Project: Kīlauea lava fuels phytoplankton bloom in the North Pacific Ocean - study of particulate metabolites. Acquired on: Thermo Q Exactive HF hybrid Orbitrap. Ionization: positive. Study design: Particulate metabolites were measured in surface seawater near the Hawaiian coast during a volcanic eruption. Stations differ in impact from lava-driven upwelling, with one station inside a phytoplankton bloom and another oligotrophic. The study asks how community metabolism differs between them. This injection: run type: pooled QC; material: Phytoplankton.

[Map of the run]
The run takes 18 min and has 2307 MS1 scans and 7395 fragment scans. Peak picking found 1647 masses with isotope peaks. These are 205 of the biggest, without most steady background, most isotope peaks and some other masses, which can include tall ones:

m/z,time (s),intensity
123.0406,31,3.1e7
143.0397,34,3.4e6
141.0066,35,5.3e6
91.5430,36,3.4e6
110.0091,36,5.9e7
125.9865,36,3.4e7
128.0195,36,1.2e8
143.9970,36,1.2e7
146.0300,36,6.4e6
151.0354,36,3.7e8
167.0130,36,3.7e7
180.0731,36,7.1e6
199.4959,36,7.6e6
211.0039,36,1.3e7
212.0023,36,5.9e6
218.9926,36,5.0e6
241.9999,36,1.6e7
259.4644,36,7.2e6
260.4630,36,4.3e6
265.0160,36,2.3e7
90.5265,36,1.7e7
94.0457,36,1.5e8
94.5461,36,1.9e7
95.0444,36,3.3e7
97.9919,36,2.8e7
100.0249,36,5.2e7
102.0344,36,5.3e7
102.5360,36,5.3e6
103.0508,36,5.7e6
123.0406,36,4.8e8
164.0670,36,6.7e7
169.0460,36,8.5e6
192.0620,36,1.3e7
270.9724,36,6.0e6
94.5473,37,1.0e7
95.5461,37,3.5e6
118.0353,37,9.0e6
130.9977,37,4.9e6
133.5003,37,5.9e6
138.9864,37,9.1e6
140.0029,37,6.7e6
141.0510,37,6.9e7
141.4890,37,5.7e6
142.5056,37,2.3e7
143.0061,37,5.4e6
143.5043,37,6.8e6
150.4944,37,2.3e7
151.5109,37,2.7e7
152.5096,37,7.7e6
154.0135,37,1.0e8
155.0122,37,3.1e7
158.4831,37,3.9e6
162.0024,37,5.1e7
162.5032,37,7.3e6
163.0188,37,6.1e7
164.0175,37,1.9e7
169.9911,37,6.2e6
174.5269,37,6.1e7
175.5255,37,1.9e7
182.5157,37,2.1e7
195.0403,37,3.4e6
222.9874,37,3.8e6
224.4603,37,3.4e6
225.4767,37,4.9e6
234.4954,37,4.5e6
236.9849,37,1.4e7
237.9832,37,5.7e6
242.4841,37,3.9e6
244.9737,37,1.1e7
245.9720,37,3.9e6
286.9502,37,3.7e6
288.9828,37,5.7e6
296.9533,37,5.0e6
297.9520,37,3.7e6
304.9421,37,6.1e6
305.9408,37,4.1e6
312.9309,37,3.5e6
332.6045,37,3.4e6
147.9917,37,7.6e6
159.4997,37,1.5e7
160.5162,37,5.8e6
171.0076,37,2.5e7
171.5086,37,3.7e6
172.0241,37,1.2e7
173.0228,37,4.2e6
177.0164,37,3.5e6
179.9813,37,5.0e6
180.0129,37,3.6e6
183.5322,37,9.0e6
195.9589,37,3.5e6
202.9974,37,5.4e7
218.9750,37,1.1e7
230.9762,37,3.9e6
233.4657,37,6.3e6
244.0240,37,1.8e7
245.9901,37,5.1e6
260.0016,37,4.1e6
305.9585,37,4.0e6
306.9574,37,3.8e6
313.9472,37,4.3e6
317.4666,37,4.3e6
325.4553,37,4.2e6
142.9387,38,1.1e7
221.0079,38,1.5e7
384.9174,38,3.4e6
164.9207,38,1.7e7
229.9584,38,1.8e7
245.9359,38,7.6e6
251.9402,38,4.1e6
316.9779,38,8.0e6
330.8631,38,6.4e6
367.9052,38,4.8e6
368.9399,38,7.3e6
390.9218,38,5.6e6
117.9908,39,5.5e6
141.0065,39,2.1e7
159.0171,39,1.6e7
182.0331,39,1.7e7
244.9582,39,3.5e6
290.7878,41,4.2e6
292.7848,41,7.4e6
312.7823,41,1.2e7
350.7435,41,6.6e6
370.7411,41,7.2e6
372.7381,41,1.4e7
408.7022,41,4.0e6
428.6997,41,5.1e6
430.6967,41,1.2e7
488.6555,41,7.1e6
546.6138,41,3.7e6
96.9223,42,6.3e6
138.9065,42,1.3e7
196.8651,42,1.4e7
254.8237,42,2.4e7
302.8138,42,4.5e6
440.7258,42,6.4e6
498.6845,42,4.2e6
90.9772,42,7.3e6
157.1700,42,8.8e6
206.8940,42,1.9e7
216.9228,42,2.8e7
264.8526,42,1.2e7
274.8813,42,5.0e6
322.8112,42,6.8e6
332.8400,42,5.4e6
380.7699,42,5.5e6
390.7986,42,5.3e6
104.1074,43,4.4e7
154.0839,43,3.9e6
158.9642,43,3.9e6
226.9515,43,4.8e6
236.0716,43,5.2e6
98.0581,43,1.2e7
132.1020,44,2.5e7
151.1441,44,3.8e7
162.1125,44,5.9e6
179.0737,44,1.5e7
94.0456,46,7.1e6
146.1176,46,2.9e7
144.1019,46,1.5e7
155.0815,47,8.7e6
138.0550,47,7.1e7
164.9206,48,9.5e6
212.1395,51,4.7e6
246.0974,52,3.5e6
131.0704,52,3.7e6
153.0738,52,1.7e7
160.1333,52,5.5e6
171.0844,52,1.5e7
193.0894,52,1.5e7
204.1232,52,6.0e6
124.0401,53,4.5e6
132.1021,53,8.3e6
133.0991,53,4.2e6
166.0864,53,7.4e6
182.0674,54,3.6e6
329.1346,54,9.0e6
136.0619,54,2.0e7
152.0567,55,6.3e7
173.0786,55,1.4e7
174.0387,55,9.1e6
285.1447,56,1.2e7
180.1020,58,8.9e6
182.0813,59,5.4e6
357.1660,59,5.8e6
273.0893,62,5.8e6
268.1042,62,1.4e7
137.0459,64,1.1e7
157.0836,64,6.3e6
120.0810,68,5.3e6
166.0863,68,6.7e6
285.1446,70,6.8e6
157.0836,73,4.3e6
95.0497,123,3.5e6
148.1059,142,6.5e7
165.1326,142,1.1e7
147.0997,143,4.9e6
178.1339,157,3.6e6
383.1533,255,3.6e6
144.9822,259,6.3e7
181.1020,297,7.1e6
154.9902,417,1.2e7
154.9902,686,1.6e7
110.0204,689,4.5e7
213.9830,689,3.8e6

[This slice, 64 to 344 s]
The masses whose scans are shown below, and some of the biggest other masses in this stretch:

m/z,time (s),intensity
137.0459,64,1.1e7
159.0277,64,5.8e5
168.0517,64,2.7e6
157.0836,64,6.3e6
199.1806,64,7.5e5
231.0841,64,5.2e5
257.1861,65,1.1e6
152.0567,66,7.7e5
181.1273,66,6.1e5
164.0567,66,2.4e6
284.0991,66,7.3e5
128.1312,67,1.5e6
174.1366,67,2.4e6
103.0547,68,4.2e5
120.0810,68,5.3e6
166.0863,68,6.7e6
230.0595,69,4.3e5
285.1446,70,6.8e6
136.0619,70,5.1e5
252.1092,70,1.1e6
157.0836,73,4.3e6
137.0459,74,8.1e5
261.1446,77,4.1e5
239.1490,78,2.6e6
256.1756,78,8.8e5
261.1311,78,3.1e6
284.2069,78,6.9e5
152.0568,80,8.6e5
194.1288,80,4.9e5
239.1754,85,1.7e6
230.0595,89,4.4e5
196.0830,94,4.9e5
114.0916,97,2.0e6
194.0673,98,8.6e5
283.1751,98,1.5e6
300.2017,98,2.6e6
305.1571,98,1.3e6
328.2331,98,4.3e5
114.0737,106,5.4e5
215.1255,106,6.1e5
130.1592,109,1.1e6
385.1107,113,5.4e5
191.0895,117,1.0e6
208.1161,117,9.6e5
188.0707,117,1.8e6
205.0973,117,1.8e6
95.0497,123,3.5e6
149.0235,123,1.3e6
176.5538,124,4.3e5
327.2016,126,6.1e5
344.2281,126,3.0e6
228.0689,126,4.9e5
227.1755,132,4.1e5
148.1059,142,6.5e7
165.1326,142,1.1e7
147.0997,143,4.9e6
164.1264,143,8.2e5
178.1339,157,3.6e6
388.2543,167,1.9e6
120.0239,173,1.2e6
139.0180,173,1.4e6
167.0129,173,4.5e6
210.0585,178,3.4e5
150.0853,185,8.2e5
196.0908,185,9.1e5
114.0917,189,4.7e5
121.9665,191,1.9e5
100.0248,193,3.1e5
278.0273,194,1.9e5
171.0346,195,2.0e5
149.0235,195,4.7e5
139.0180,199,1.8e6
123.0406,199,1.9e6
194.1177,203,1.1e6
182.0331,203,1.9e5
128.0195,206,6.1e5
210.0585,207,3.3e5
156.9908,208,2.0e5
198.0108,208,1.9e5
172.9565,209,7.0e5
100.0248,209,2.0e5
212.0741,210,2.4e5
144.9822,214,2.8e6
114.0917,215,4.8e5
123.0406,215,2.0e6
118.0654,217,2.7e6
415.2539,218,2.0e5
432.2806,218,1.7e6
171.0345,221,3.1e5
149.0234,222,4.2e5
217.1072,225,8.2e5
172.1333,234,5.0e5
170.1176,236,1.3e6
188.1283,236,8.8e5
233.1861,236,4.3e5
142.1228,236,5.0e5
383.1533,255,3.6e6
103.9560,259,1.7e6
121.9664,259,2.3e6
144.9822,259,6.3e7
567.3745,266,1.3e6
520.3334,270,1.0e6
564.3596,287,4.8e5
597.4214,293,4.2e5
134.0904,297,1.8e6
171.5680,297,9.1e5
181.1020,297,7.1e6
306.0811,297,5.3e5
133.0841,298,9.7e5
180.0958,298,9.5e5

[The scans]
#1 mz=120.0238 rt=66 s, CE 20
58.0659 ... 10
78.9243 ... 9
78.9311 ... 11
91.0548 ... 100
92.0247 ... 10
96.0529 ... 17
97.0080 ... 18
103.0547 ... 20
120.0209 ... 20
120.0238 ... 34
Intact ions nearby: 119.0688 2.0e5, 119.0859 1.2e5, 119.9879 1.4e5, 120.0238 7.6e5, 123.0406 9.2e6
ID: Unknown.

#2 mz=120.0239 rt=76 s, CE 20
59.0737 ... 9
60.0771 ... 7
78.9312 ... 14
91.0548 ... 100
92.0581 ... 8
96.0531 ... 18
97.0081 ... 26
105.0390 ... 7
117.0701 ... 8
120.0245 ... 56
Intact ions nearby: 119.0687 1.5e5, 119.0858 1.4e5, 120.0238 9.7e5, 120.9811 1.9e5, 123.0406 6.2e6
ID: Not annotated.

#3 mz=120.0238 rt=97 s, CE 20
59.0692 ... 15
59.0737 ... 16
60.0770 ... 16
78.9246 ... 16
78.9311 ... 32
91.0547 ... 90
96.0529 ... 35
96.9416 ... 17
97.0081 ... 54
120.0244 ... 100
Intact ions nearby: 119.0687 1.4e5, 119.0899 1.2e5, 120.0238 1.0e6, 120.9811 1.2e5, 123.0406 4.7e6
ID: Unknown.

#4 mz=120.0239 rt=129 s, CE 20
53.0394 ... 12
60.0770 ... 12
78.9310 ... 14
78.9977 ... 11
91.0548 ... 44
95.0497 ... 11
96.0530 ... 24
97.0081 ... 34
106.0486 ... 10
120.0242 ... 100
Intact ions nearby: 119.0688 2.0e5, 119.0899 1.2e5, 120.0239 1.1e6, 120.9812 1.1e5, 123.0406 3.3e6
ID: No confident match or formula.

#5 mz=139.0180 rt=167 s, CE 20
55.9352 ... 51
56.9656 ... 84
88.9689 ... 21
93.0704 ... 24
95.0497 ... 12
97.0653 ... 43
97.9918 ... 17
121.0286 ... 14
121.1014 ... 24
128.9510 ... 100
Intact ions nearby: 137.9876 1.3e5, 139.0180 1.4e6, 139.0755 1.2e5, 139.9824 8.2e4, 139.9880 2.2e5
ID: Not annotated.

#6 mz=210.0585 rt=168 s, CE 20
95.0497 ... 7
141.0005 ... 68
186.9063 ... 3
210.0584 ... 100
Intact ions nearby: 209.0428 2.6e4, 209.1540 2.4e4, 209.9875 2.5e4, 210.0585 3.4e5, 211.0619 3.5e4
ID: Ion formula C10H12NO2S+; adduct and structure open. Estimated probability 0.97.
Assigned peaks: 210.0584 = precursor | 141.0005 = C6H5O2S+ (loss of C4H7N) | 95.0497 = C6H7O+

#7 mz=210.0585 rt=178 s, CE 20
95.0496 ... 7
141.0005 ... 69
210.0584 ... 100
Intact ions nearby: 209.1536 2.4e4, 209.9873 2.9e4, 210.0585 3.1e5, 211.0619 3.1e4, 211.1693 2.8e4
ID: Ion formula C10H12NO2S+; adduct and structure open. Estimated probability 0.97.
Assigned peaks: 210.0584 = precursor | 141.0005 = C6H5O2S+ (loss of C4H7N) | 95.0496 = C6H7O+

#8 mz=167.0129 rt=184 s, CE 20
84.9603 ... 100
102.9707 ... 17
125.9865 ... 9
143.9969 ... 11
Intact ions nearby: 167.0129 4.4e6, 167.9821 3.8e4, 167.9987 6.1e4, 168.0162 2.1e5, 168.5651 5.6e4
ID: Reads as inorganic or metal-containing ion. Estimated probability 0.80.

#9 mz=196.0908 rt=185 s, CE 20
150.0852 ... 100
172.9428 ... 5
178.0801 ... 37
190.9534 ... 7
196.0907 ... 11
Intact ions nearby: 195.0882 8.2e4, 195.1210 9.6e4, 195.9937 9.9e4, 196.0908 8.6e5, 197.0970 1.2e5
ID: Neutral losses: H2O to 178.0801, CH2O2 to 150.0852.

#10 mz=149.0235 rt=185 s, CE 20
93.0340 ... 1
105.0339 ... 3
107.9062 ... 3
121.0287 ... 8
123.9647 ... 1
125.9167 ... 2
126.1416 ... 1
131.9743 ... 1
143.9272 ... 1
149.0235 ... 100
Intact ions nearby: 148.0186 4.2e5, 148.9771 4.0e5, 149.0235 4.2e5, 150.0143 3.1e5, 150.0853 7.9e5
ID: Ion formula C8H5O3+; adduct and structure open. Estimated probability 1.00.
Assigned peaks: 149.0235 = precursor | 121.0287 = C7H5O2+ (loss of CO) | 105.0339 = C7H5O+ (loss of CO2) | 93.0340 = C6H5O+ (loss of C2O2)

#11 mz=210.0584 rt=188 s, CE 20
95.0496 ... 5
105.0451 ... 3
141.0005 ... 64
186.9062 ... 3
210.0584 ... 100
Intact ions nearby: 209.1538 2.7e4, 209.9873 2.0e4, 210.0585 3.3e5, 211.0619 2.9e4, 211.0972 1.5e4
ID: Ion formula C10H12NO2S+; adduct and structure open. Estimated probability 0.97. Likely class: Benzene and substituted derivatives.
Assigned peaks: 210.0584 = precursor | 141.0005 = C6H5O2S+ (loss of C4H7N) | 95.0496 = C6H7O+

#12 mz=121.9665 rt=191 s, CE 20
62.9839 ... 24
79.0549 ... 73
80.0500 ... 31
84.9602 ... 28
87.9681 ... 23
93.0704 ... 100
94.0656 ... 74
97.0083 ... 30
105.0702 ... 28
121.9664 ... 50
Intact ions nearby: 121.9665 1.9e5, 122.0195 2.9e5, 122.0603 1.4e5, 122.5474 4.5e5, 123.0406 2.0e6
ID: Unknown. The spectrum may be mixed.

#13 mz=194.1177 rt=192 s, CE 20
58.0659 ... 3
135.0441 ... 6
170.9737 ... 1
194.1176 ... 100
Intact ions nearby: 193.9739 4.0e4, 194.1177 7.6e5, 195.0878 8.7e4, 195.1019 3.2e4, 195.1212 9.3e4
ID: [M]+ of C11H16NO2; best candidate, uncertain: (4-carboxyphenyl)methyl-trimethylazanium, C[N+](C)(C)Cc1ccc(C(=O)O)cc1. Estimated probability 0.57.
Assigned peaks: 194.1176 = precursor | 135.0441 = C8H7O2+ (loss of C3H9N) | 58.0659 = C3H8N+
Structure candidates for C11H16NO2 [M]+, most likely first: (4-carboxyphenyl)methyl-trimethylazanium, C[N+](C)(C)Cc1ccc(C(=O)O)cc1, p=57% | (3-carboxyphenyl)methyl-trimethylazanium, C[N+](C)(C)Cc1cccc(C(=O)O)c1, p=6% | none of these, p=37%

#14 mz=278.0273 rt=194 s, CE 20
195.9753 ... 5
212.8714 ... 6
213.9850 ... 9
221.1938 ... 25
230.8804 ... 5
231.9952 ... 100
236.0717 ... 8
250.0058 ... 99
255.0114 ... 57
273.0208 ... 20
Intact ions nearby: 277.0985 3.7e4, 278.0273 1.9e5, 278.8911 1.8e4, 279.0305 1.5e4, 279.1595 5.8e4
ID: Reads as metal adduct ion. Estimated probability 0.59.

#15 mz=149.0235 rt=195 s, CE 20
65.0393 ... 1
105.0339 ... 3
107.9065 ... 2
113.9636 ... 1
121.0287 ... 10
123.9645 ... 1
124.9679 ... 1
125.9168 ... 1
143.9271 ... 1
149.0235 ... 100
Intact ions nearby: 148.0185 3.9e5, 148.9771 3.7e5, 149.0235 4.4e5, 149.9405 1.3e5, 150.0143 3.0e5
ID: Ion formula C8H5O3+; adduct and structure open. Estimated probability 1.00.
Assigned peaks: 149.0235 = precursor | 121.0287 = C7H5O2+ (loss of CO) | 105.0339 = C7H5O+ (loss of CO2) | 65.0393 = C5H5+ (loss of C3O3)

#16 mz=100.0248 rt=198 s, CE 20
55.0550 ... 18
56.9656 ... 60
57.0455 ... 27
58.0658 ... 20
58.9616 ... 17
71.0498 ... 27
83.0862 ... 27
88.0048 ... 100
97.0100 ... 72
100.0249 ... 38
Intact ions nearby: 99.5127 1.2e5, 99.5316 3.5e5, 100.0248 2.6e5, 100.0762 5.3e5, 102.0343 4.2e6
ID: Unassigned. The spectrum may be mixed.

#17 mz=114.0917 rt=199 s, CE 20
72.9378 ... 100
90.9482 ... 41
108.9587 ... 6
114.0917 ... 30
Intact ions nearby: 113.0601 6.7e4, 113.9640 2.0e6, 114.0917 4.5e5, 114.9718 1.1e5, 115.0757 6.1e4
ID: Ion formula probably C6H12NO+. Some main peaks are unassigned, so the spectrum may be mixed. The spectrum may be mixed.

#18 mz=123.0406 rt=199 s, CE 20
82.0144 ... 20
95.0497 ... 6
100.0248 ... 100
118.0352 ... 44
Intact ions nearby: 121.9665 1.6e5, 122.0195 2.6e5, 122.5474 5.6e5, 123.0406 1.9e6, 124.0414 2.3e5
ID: Likely magnesium adduct ion: MgC4H7N2O+. Estimated probability 0.92.

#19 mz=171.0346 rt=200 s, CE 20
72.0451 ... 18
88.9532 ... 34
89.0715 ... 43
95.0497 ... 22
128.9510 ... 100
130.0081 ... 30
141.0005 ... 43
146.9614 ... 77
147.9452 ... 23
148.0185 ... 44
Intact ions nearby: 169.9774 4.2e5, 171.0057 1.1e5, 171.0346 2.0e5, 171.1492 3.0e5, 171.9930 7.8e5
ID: Unassigned. The spectrum may be mixed.

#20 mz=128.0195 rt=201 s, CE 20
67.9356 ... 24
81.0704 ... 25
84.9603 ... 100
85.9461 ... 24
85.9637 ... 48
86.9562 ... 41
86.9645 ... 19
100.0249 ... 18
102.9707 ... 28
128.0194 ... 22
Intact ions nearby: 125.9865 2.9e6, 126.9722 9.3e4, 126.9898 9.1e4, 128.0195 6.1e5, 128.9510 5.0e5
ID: Neutral losses: CO to 100.0249.

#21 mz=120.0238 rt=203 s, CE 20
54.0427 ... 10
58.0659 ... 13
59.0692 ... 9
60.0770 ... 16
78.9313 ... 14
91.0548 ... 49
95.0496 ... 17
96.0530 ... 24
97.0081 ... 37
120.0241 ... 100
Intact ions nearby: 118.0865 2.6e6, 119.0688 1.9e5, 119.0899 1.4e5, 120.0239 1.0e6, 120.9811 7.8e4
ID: No confident match or formula.

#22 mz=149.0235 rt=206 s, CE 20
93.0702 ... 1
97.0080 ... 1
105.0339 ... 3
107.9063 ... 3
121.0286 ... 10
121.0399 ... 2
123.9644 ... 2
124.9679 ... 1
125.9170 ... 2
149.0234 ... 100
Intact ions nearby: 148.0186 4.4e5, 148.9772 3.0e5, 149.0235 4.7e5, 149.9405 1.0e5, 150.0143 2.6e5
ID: Ion formula C8H5O3+; adduct and structure open. Estimated probability 0.91.
Assigned peaks: 149.0234 = precursor | 121.0286 = C7H5O2+ (loss of CO) | 105.0339 = C7H5O+ (loss of CO2)

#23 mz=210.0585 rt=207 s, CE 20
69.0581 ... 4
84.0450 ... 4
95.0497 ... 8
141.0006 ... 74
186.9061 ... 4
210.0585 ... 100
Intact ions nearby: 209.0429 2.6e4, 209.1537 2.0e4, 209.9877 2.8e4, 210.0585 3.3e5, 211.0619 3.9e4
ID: Ion formula C10H12NO2S+; adduct and structure open. Estimated probability 0.97. Likely class: Benzene and substituted derivatives.
Assigned peaks: 210.0585 = precursor | 141.0006 = C6H5O2S+ (loss of C4H7N) | 95.0497 = C6H7O+ | 84.0450 = C4H6NO+

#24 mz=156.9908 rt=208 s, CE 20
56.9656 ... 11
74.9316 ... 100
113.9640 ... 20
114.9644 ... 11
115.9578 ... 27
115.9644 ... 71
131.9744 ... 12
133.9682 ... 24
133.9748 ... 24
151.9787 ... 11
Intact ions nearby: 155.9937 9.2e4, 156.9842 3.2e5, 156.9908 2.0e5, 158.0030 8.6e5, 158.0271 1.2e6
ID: Reads as inorganic or metal-containing ion. Estimated probability 0.80. The spectrum may be mixed.

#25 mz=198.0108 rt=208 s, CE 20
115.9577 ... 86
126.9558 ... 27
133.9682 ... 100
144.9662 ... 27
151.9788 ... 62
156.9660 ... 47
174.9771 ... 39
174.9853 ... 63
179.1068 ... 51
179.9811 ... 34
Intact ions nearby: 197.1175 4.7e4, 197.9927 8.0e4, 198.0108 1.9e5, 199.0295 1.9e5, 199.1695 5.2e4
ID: Reads as inorganic or metal-containing ion. Estimated probability 0.80.

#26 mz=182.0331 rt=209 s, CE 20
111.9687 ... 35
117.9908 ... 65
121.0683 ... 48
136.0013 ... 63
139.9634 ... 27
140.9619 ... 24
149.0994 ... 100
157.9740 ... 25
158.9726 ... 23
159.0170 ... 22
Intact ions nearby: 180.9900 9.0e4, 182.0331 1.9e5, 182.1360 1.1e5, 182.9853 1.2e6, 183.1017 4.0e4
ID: No confident match or formula.

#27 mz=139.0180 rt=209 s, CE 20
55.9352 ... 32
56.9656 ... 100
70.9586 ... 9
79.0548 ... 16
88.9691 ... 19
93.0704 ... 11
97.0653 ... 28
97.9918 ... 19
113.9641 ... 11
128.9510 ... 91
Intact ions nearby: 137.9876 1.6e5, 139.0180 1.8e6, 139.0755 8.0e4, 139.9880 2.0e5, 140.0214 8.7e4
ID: Unknown.

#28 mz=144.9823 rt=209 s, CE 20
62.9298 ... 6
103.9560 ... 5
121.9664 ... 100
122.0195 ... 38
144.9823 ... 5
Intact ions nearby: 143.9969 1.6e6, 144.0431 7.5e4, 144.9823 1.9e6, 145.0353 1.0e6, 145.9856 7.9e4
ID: Reads as inorganic or metal-containing ion. Estimated probability 0.80.

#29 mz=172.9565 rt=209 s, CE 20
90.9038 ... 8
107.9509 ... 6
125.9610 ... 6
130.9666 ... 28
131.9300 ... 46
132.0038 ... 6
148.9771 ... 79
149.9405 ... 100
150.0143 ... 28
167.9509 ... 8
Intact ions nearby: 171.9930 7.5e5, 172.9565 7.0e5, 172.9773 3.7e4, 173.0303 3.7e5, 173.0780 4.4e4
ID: Reads as inorganic or metal-containing ion. Estimated probability 0.80.

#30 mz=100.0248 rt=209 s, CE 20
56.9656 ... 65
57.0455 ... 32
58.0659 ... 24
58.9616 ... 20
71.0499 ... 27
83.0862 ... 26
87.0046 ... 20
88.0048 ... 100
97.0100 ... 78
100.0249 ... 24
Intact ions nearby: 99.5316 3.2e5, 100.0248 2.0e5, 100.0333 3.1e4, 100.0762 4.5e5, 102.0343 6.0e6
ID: No confident match or formula. The spectrum may be mixed.

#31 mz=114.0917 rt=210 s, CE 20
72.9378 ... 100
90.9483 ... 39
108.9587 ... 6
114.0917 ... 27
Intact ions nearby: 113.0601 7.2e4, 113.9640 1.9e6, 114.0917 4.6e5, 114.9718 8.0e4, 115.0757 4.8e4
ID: Ion formula probably C6H12NO+. Some main peaks are unassigned, so the spectrum may be mixed. The spectrum may be mixed.

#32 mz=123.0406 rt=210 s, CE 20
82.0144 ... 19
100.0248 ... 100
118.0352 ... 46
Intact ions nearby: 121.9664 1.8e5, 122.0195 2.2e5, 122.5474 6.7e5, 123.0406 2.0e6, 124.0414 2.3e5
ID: Likely magnesium adduct ion: MgC4H7N2O+. Estimated probability 0.92.

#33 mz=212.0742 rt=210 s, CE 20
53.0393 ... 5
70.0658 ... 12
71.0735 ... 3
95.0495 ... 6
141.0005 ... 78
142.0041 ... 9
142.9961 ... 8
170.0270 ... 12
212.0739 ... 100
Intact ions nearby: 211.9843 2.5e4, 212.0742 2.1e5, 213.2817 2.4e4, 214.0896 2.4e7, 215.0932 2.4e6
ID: Tentatively 1-(benzenesulfonyl)pyrrolidine, O=S(=O)(c1ccccc1)N1CCCC1 or a related isomer (C10H13NO2S, [M+H]+). Estimated probability 0.51. Likely class: Benzene and substituted derivatives.
Assigned peaks: 212.0739 = precursor | 170.0270 = C7H8NO2S+ (loss of C3H6) | 141.0005 = C6H5O2S+ (loss of C4H9N) | 95.0495 = C6H7O+ | 70.0658 = C4H8N+ | 53.0393 = C4H5+
Structure candidates for C10H13NO2S [M+H]+, most likely first: 1-(benzenesulfonyl)pyrrolidine, O=S(=O)(c1ccccc1)N1CCCC1, p=43% | none of these, p=57%

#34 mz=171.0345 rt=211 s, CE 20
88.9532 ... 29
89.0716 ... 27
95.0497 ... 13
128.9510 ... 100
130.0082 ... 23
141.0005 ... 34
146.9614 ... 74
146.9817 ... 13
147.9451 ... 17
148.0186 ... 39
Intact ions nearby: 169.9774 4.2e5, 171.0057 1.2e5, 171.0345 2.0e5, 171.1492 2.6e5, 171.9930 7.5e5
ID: Unknown. The spectrum may be mixed.

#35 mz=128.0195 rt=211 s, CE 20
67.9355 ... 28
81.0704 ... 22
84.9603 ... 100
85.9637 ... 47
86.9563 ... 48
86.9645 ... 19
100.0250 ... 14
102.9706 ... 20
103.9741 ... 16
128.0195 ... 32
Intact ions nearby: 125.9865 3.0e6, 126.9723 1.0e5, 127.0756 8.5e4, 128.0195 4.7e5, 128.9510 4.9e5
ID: Neutral losses: CO to 100.0250.

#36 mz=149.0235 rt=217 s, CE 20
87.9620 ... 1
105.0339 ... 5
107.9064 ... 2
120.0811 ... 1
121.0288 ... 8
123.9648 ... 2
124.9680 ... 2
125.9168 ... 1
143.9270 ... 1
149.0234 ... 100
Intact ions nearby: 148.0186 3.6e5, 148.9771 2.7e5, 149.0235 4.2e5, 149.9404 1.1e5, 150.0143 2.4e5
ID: Ion formula C8H5O3+; adduct and structure open. Estimated probability 1.00.
Assigned peaks: 149.0234 = precursor | 121.0288 = C7H5O2+ (loss of CO) | 105.0339 = C7H5O+ (loss of CO2)

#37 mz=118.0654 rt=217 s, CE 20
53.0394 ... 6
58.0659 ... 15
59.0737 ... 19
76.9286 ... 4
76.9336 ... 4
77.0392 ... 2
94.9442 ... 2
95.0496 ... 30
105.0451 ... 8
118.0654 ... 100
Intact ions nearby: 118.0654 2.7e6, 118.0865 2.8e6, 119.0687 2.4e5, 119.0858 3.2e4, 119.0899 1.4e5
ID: Ion formula C8H8N+; adduct and structure open. The spectrum may be mixed.

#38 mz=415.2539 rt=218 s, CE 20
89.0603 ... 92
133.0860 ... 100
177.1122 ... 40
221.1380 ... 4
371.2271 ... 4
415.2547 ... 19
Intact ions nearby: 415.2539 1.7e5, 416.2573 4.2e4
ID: C18H38O10, seen as [M+H]+. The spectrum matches Nonaethylene glycol, C(COCCOCCOCCOCCOCCOCCO)OCCOCCO (MSI level 2). Belongs to Organooxygen compounds.
Assigned peaks: 415.2547 = precursor | 221.1380 = C10H21O5+ (*CCOCCOCCOCCOCCO) | 177.1122 = C8H17O4+ (*CCOCCOCCOCCO) | 133.0860 = C6H13O3+ (*CCOCCOCCO) | 89.0603 = C4H9O2+ (*CCOCCO)

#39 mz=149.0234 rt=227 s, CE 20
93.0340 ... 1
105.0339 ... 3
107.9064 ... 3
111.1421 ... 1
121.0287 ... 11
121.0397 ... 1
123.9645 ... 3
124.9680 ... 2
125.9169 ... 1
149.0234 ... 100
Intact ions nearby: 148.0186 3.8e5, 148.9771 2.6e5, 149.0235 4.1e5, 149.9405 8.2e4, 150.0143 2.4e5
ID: Ion formula C8H5O3+; adduct and structure open. Estimated probability 1.00.
Assigned peaks: 149.0234 = precursor | 121.0287 = C7H5O2+ (loss of CO) | 105.0339 = C7H5O+ (loss of CO2) | 93.0340 = C6H5O+ (loss of C2O2)

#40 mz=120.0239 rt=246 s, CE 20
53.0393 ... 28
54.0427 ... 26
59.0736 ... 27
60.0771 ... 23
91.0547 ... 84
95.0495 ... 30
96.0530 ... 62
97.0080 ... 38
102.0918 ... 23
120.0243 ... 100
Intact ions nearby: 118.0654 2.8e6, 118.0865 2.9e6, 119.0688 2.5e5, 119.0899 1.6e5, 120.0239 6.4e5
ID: Unassigned.

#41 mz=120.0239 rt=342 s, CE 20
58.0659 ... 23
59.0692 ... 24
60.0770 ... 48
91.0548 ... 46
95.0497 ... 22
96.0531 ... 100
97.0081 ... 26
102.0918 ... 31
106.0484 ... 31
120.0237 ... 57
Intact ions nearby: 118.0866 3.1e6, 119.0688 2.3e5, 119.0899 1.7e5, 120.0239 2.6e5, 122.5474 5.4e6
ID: No annotation.

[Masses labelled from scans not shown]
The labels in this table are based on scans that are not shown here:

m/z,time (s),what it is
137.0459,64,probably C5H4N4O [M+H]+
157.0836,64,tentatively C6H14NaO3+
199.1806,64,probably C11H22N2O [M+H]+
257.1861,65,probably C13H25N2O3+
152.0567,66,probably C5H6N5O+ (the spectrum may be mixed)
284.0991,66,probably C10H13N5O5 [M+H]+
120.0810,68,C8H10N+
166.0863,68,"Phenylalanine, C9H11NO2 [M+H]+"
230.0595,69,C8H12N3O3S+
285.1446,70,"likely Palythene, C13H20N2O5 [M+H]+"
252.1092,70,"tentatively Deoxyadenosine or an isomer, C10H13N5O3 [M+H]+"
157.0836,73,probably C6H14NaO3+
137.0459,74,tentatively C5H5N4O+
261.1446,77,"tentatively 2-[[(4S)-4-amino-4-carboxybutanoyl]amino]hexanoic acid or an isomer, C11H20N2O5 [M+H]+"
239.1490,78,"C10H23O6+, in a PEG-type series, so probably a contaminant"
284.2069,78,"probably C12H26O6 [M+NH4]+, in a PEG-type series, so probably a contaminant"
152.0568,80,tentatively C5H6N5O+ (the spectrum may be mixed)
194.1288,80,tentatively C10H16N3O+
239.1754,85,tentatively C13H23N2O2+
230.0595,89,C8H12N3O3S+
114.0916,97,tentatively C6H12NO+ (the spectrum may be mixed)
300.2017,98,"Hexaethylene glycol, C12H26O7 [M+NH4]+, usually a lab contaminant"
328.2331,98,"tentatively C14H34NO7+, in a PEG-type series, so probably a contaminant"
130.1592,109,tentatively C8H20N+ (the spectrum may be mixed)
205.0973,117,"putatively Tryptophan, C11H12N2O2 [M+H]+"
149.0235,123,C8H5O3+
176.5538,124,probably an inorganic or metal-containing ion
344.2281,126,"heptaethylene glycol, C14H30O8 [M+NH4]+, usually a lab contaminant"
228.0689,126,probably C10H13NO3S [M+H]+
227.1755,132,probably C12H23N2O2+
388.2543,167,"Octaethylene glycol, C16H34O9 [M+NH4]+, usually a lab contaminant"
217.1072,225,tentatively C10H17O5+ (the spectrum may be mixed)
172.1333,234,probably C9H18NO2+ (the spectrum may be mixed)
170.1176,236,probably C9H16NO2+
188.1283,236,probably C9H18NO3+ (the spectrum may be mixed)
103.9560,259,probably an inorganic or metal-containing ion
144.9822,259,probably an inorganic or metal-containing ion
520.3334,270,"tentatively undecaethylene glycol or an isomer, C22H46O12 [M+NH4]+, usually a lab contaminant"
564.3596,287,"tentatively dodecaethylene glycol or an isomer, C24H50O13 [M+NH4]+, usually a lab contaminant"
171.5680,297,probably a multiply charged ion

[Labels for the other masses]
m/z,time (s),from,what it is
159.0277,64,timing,probably [M+Na]+ of the molecule that gives 137.0459 (C5H4N4O)
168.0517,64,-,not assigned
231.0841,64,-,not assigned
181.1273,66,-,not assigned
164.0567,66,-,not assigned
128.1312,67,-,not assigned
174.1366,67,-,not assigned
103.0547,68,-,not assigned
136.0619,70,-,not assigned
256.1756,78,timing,"probably [M+NH4]+ of the molecule that gives 239.1490 (C10H22O6), in a PEG-type series, so probably a contaminant"
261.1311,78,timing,"probably [M+Na]+ of the molecule that gives 239.1490 (C10H22O6), in a PEG-type series, so probably a contaminant"
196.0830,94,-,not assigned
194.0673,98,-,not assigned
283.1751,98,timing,"probably [M+H]+ of the molecule that gives 300.2017 (Hexaethylene glycol), usually a lab contaminant"
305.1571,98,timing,"probably [M+Na]+ of the molecule that gives 300.2017 (Hexaethylene glycol), usually a lab contaminant"
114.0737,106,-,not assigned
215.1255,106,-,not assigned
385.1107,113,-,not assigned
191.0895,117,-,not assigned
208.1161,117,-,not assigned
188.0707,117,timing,probably [M+H-NH3]+ of the molecule that gives 205.0973 (putatively Tryptophan)
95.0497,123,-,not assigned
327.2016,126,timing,"probably [M+H]+ of the molecule that gives 344.2281 (heptaethylene glycol), usually a lab contaminant"
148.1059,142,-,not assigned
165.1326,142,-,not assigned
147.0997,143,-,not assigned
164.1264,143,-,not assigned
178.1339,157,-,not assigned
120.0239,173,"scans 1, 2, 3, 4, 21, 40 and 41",not assigned
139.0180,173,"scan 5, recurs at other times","not assigned (perhaps background, or a peak's tail)"
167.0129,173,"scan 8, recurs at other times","probably an inorganic or metal-containing ion (perhaps background, or a peak's tail)"
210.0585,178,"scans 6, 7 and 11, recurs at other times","C10H12NO2S+ (perhaps background, or a peak's tail)"
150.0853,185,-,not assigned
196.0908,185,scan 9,not assigned
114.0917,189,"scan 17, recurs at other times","tentatively C6H12NO+ (the spectrum may be mixed) (perhaps background, or a peak's tail)"
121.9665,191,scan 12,not assigned
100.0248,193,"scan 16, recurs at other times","not assigned (perhaps background, or a peak's tail)"
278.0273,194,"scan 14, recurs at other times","probably a metal adduct ion (perhaps background, or a peak's tail)"
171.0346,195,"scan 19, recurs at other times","not assigned (perhaps background, or a peak's tail)"
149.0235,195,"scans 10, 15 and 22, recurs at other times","C8H5O3+ (perhaps background, or a peak's tail)"
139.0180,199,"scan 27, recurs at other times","not assigned (perhaps background, or a peak's tail)"
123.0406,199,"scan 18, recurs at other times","probably a magnesium adduct ion (perhaps background, or a peak's tail)"
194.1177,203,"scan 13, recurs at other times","tentatively (4-carboxyphenyl)methyl-trimethylazanium, C11H16NO2 [M]+, usually a lab contaminant (perhaps background, or a peak's tail)"
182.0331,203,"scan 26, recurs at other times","not assigned (perhaps background, or a peak's tail)"
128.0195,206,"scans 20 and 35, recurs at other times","not assigned (perhaps background, or a peak's tail)"
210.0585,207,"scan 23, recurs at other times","C10H12NO2S+ (perhaps background, or a peak's tail)"
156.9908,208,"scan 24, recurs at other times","probably an inorganic or metal-containing ion (perhaps background, or a peak's tail)"
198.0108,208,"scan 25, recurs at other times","probably an inorganic or metal-containing ion (perhaps background, or a peak's tail)"
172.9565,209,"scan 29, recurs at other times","probably an inorganic or metal-containing ion (perhaps background, or a peak's tail)"
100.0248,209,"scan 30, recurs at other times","not assigned (perhaps background, or a peak's tail)"
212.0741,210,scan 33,"tentatively 1-(benzenesulfonyl)pyrrolidine or an isomer, C10H13NO2S [M+H]+"
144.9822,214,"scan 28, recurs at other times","probably an inorganic or metal-containing ion (perhaps background, or a peak's tail)"
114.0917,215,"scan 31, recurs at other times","tentatively C6H12NO+ (the spectrum may be mixed) (perhaps background, or a peak's tail)"
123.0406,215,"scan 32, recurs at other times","probably a magnesium adduct ion (perhaps background, or a peak's tail)"
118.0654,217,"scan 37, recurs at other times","probably C8H8N+ (the spectrum may be mixed) (perhaps background, or a peak's tail)"
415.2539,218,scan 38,"putatively Nonaethylene glycol, C18H38O10 [M+H]+, usually a lab contaminant"
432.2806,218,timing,"probably [M+NH4]+ of the molecule that gives 415.2539 (putatively Nonaethylene glycol), usually a lab contaminant"
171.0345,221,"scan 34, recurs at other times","not assigned (perhaps background, or a peak's tail)"
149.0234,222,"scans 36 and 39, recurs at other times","C8H5O3+ (perhaps background, or a peak's tail)"
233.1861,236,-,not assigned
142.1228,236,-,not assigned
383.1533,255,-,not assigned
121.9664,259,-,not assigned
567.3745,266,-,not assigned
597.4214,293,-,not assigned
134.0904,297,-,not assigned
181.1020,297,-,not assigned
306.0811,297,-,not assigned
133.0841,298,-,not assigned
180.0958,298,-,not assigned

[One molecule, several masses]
- At 64 s, 2 masses probably come from one molecule, C5H4N4O: 137.0459 [M+H]+ and 159.0277 [M+Na]+.
- At 78 s, 3 masses probably come from one molecule, C10H22O6, in a PEG-type series, so probably a contaminant: 239.1490 [M+H]+, 261.1311 [M+Na]+ and 256.1756 [M+NH4]+.
- At 98 s, 3 masses probably come from one molecule, Hexaethylene glycol (C12H26O7), usually a lab contaminant: 300.2017 [M+NH4]+, 283.1751 [M+H]+ and 305.1571 [M+Na]+.
- At 117 s, 2 masses probably come from one molecule, putatively Tryptophan (C11H12N2O2): 205.0973 [M+H]+ and 188.0707 [M+H-NH3]+.
- At 126 s, 2 masses probably come from one molecule, heptaethylene glycol (C14H30O8), usually a lab contaminant: 344.2281 [M+NH4]+ and 327.2016 [M+H]+.
- At 218 s, 2 masses probably come from one molecule, putatively Nonaethylene glycol (C18H38O10), usually a lab contaminant: 415.2539 [M+H]+ and 432.2806 [M+NH4]+.